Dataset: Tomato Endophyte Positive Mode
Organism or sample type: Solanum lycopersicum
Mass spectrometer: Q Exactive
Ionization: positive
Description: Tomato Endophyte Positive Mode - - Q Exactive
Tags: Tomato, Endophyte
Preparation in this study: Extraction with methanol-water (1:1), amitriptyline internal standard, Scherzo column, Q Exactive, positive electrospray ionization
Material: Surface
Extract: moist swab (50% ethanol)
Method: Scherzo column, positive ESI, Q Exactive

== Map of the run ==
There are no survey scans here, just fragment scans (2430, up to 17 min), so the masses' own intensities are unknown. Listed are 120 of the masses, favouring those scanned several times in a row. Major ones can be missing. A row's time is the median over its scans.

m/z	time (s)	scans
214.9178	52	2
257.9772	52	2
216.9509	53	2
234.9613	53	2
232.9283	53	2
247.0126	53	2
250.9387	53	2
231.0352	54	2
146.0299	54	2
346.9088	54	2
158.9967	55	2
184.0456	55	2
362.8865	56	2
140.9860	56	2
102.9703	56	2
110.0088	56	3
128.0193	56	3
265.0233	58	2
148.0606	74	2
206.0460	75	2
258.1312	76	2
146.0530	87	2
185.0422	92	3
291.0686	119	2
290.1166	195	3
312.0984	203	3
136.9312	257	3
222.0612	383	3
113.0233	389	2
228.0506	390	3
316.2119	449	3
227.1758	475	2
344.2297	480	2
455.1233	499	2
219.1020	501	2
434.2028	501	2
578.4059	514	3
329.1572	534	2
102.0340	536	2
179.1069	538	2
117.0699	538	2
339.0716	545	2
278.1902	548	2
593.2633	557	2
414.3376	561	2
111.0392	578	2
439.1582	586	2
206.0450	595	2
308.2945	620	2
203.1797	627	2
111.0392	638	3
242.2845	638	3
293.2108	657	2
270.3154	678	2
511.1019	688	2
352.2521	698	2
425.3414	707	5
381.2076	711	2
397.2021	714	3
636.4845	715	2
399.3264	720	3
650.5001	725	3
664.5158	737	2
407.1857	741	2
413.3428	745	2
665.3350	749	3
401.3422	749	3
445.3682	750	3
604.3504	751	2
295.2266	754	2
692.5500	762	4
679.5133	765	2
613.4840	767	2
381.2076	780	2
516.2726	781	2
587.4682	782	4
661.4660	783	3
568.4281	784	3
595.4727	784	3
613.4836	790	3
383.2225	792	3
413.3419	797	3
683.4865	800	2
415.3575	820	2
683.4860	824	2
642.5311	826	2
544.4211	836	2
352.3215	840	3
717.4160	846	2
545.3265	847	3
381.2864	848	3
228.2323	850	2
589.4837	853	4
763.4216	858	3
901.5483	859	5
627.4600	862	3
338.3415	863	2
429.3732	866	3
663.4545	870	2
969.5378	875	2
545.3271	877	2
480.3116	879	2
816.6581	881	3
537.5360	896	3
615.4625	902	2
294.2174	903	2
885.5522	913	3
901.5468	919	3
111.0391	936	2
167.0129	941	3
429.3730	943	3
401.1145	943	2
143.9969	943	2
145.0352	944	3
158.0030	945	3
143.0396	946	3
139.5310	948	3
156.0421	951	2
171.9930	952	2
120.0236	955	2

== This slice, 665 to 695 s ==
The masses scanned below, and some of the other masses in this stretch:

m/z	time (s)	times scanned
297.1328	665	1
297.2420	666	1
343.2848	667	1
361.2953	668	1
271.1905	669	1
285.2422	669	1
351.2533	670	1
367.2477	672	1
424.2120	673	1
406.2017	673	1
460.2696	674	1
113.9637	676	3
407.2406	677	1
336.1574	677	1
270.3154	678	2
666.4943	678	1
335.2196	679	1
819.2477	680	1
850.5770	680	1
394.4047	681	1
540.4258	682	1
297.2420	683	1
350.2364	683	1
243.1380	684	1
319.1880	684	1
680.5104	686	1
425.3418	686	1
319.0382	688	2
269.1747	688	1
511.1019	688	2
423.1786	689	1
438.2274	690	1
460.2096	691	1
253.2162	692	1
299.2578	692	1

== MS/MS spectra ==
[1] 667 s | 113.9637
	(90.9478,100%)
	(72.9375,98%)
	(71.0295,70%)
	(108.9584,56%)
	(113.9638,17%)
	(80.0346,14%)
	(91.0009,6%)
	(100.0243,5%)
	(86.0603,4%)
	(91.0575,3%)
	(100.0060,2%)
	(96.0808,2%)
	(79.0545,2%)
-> Likely iron adduct ion: FeC2H4NO+.

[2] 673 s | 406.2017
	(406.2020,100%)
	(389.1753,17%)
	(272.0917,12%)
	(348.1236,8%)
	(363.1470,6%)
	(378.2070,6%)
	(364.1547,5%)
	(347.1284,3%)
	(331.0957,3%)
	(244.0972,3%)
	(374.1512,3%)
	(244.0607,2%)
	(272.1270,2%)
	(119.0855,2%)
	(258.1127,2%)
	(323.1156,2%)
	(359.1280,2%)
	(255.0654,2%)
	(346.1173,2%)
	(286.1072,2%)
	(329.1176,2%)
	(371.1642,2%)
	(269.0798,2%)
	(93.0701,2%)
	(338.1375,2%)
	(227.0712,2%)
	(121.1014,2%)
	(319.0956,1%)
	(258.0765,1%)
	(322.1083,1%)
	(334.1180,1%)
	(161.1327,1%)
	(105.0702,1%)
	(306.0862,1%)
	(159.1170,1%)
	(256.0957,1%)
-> Losses from the precursor: NH3 to 389.1753, CO to 378.2070, C3H6 to 364.1547, C3H9N to 347.1284. Fragments with one fitting formula: 161.1327 C12H17+, 121.1014 C9H13+, 119.0855 C9H11+, 105.0702 C8H9+, 93.0701 C7H9+. Tentative formulas, best first: C25H28NO4+, score 0.83; C17H32N3O6S+, score 0.15. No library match.

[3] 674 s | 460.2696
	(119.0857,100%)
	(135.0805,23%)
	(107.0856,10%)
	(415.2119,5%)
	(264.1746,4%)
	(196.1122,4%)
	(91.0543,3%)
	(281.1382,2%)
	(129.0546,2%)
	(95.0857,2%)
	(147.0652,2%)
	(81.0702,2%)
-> Tentative formulas, best first: C26H38NO6+, score 0.85. Under C26H38NO6+: assigned product ions: 415.2119 C24H31O6+, 135.0805 C9H11O+, 119.0857 C9H11+, 107.0856 C8H11+. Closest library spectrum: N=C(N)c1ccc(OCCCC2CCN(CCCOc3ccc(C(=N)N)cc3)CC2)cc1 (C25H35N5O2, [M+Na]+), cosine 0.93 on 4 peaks; too weak to name it.

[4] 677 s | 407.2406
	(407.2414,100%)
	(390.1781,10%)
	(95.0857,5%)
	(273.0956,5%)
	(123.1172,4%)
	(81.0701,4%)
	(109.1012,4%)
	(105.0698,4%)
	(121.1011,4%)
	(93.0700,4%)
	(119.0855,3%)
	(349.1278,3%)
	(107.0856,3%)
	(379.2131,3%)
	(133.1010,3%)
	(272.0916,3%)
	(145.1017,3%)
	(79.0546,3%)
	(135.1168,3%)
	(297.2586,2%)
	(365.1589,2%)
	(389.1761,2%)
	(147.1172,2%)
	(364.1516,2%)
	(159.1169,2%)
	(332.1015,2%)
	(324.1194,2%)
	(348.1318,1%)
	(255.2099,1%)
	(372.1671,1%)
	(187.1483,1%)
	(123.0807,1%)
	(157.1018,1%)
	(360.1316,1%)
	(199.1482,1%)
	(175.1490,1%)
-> Ion C21H36NaO6+, likely [M+Na]+ of C21H36O6; structure open. This scan alone may not settle the call.

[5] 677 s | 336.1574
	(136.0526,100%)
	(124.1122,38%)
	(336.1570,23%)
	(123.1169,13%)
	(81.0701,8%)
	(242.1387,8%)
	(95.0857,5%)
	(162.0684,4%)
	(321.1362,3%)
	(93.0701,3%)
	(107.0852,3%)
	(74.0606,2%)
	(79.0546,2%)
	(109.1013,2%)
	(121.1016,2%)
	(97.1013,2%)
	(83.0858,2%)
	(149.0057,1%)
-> Peaks explained: 136.0526 C5H11ClNO+, 124.1122 C8H14N+, 123.1169 C9H15+. Ion formula probably C15H27ClNO5+.
Structure candidates for C15H26ClNO5 [M+H]+, most likely first: 15% CC1(C)CC(OC(=O)CCC(=O)O)CC(C)(C)N1OCCCl (in silico); 85% something else

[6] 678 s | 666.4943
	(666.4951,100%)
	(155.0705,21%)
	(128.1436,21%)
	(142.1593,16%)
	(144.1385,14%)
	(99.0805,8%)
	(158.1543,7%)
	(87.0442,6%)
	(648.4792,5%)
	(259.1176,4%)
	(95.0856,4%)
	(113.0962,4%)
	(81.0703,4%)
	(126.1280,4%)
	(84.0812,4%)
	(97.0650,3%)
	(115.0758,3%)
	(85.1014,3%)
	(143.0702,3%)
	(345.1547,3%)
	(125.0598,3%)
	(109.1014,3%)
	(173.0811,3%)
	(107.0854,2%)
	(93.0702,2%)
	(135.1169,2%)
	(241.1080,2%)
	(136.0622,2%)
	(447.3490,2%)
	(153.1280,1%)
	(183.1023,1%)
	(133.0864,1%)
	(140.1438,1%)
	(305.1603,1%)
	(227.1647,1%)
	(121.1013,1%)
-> Tentative formulas, best first: C38H68NO8+, score 0.86. If right, neutral C38H67NO8, [M+H]+. Under C38H68NO8+: peaks explained: 155.0705 C8H11O3+, 128.1436 C8H18N+. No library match.

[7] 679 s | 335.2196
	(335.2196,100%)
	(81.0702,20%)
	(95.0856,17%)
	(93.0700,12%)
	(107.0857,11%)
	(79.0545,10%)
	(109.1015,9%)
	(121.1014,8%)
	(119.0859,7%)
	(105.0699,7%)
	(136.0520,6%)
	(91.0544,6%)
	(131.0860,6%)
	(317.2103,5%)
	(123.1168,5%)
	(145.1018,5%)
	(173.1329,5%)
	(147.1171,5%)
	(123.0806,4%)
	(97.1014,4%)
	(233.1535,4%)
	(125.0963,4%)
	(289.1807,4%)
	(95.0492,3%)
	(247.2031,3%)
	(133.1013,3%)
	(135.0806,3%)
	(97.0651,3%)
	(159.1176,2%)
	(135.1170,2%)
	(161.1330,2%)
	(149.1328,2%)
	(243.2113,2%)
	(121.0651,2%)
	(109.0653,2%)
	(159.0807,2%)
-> Losses from the precursor: H2O to 317.2103. Assigned ions: 107.0857 C8H11+, 95.0856 C7H11+, 93.0700 C7H9+, 81.0702 C6H9+. Ion C18H32NaO4+, likely [M+Na]+ of C18H32O4; structure open.

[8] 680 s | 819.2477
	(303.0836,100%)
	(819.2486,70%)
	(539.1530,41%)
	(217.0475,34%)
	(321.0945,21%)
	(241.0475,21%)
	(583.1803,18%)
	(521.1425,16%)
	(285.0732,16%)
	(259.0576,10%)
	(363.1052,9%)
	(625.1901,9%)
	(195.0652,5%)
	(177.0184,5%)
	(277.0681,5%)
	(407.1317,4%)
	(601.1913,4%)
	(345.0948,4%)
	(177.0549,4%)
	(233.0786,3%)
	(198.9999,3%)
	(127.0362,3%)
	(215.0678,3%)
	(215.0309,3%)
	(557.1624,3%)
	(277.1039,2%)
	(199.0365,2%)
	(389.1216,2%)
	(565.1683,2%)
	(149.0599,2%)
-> Ion formula probably C40H44NaO17+.

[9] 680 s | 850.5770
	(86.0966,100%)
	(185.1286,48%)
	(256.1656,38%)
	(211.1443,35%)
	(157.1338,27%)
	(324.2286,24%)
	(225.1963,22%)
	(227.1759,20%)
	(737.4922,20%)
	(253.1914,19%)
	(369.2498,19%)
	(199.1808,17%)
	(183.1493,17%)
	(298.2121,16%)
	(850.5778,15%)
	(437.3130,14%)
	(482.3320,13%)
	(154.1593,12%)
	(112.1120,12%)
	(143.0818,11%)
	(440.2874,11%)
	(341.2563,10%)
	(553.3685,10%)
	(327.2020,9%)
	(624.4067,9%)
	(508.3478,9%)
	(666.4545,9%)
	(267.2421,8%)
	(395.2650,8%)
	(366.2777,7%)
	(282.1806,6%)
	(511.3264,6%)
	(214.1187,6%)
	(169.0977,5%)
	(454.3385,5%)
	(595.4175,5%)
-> Fragments with one fitting formula: 157.1338 C8H17N2O+, 154.1593 C10H20N+, 143.0818 C6H11N2O2+, 112.1120 C7H14N+, 86.0966 C5H12N+. Commonly read as 86.0966 (leucine or isoleucine immonium), though other structures fit. No confident formula. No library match.

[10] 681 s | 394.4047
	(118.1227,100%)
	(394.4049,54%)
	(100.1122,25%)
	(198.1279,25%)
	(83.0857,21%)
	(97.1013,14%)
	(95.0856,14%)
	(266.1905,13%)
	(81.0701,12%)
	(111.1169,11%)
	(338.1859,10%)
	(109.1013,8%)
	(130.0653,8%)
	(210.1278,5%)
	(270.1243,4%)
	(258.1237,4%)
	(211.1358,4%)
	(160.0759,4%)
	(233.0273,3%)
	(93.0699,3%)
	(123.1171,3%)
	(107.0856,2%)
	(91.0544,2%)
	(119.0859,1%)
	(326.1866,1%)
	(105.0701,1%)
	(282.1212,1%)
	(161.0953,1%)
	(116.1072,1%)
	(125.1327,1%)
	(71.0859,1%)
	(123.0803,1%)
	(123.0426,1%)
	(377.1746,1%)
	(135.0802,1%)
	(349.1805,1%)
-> Ion formula probably C26H52NO+.

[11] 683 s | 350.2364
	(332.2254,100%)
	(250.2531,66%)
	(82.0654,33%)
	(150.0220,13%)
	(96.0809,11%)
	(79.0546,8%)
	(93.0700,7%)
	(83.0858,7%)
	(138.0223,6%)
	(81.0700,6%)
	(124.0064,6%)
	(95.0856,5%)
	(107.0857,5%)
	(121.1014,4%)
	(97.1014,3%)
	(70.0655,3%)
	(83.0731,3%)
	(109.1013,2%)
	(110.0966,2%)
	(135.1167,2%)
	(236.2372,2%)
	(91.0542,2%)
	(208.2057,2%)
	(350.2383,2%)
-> Assigned product ions: 332.2254 C17H34NO3S+, 250.2531 C17H32N+, 82.0654 C5H8N+. Ion C17H36NO4S+, likely [M+H]+ of C17H35NO4S; structure open.

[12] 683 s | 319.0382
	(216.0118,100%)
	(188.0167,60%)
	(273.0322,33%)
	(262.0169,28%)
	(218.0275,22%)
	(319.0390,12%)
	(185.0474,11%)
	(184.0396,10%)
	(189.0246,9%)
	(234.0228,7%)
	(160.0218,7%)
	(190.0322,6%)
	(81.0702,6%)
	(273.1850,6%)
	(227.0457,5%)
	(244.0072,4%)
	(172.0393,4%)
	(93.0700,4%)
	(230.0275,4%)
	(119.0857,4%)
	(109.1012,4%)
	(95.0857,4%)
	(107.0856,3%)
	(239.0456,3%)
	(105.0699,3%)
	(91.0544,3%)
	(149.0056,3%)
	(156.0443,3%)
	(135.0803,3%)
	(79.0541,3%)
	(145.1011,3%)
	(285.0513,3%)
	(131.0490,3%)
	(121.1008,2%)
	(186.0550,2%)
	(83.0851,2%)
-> Peaks explained: 273.0322 C13H9N2O3S+, 262.0169 C12H8NO4S+, 218.0275 C11H8NO2S+, 216.0118 C11H6NO2S+, 188.0167 C10H6NOS+, 184.0396 C11H6NO2+. Ion C14H11N2O5S+, likely [M+H]+ of C14H10N2O5S; structure open.

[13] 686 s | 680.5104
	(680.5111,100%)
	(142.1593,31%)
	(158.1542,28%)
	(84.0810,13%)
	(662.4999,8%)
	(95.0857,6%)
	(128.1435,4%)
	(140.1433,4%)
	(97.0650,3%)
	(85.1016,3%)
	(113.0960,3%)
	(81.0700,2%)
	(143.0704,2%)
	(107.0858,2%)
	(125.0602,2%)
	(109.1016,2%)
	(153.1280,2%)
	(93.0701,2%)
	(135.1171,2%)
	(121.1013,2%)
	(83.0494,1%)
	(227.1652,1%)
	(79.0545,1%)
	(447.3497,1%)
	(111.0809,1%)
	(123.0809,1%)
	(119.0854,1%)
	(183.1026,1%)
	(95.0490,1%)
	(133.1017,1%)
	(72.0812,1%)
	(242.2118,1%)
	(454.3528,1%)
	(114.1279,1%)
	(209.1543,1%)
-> Fragments: 662.4999 C39H68NO7+, 158.1542 C9H20NO+, 142.1593 C9H20N+, 128.1435 C8H18N+, 95.0857 C7H11+, 84.0810 C5H10N+. Ion C39H70NO8+, likely [M+H]+ of C39H69NO8; structure open.

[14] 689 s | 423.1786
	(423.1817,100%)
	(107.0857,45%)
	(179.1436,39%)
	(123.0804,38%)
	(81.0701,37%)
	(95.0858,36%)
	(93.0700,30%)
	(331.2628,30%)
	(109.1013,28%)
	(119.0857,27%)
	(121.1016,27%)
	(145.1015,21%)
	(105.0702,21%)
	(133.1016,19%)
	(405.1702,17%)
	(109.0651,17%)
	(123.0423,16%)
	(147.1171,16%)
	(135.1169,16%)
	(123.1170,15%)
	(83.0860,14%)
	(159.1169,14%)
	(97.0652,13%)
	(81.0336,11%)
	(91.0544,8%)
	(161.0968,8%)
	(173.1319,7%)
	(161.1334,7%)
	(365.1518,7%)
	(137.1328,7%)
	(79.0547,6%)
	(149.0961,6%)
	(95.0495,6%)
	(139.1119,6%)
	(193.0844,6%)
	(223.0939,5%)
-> Ion formula probably C25H27O6+. This scan alone may not settle the call.
Structure candidates for C25H26O6 [M+H]+, most likely first: 11% Lupinenol, CC(C)=CCc1c(O)c2c(c3cc(C(C)(C)O)oc13)OC(c1ccc(O)cc1)CC2=O; 4% CC(C)=CCc1c2c(c(O)c3c1OC(c1ccc(O)cc1)CC3=O)C=CC(C)(CO)O2; 3% CC(C)=CCc1c2c(c(O)c3c1OC1(C)COC3C1)C(=O)CC(c1ccc(O)cc1)O2; 82% something else

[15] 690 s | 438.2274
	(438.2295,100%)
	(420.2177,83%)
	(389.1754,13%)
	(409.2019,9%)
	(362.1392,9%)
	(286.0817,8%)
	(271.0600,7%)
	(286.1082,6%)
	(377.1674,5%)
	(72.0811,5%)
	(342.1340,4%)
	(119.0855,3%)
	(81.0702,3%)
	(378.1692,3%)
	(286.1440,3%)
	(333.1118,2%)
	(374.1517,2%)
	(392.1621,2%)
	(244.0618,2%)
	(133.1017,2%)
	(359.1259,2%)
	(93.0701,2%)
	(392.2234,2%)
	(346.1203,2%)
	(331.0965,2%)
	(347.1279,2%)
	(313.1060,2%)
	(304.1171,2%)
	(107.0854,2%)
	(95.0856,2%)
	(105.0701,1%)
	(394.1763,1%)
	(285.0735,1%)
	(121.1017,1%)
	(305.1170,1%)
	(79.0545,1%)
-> Assigned ions: 420.2177 C26H30NO4+, 409.2019 C25H29O5+, 389.1754 C25H25O4+, 286.1082 C16H16NO4+, 271.0600 C15H11O5+, 72.0811 C4H10N+. Ion formula probably C26H32NO5+.

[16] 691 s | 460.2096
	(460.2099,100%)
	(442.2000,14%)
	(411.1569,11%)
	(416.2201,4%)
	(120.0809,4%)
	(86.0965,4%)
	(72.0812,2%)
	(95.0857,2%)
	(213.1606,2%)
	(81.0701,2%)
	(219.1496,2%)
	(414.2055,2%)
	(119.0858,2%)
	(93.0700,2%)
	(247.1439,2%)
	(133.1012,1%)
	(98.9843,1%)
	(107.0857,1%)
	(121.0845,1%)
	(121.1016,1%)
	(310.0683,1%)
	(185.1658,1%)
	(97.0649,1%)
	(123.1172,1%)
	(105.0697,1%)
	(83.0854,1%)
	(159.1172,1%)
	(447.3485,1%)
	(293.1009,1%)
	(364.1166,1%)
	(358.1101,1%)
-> Losses from the precursor: H2O to 442.2000, CO2 to 416.2201, CH2O2 to 414.2055. Fragments with one fitting formula: 120.0809 C8H10N+, 95.0857 C7H11+, 86.0965 C5H12N+, 81.0701 C6H9+, 72.0812 C4H10N+. Commonly read as 120.0809 (phenylalanine immonium), 86.0965 (leucine or isoleucine immonium), though other structures fit. Tentative formulas, best first: C23H30N3O7+, score 0.35. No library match.

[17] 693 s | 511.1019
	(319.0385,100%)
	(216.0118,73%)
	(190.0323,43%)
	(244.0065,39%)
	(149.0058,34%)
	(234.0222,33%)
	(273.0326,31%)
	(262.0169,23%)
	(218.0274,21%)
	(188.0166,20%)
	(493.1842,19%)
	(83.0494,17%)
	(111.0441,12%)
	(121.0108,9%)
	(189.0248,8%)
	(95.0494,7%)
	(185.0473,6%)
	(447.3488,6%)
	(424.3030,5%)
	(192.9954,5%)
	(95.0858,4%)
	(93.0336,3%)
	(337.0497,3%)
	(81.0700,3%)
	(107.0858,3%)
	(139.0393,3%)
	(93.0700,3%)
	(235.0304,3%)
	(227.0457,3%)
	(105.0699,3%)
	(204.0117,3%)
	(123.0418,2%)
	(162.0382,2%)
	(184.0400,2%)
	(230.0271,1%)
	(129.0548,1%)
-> Fragments with one fitting formula: 95.0494 C6H7O+, 83.0494 C5H7O+. No confident formula. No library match.

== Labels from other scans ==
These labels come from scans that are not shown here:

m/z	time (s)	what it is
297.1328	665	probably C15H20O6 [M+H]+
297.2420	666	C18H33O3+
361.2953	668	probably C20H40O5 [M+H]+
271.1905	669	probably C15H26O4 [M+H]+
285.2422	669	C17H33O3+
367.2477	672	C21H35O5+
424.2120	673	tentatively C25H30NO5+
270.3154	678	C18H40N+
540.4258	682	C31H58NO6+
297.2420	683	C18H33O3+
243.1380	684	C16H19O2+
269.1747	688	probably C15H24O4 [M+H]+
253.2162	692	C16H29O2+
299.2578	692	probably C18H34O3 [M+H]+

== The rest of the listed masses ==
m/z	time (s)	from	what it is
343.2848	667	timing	probably [M+H-H2O]+ of the molecule that gives 361.2953 (C20H40O5)
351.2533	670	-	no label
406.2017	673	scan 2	no label
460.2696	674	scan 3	no label
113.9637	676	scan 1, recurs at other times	probably an iron adduct ion (perhaps background, or a peak's tail)
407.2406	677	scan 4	probably C21H36O6 [M+Na]+
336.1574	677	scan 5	tentatively C15H27ClNO5+
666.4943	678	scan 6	no label
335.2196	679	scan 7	probably C18H32O4 [M+Na]+
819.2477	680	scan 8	tentatively C40H44NaO17+
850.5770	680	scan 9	no label
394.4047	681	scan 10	tentatively C26H52NO+
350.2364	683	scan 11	probably C17H35NO4S [M+H]+
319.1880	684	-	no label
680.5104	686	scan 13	probably C39H69NO8 [M+H]+
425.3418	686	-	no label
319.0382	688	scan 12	probably C14H10N2O5S [M+H]+
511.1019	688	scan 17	no label
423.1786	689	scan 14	tentatively C25H27O6+
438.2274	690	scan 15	tentatively C26H32NO5+
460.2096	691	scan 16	no label

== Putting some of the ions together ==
- At 668 s, 2 masses probably come from one molecule, C20H40O5: 361.2953 [M+H]+ and 343.2848 [M+H-H2O]+.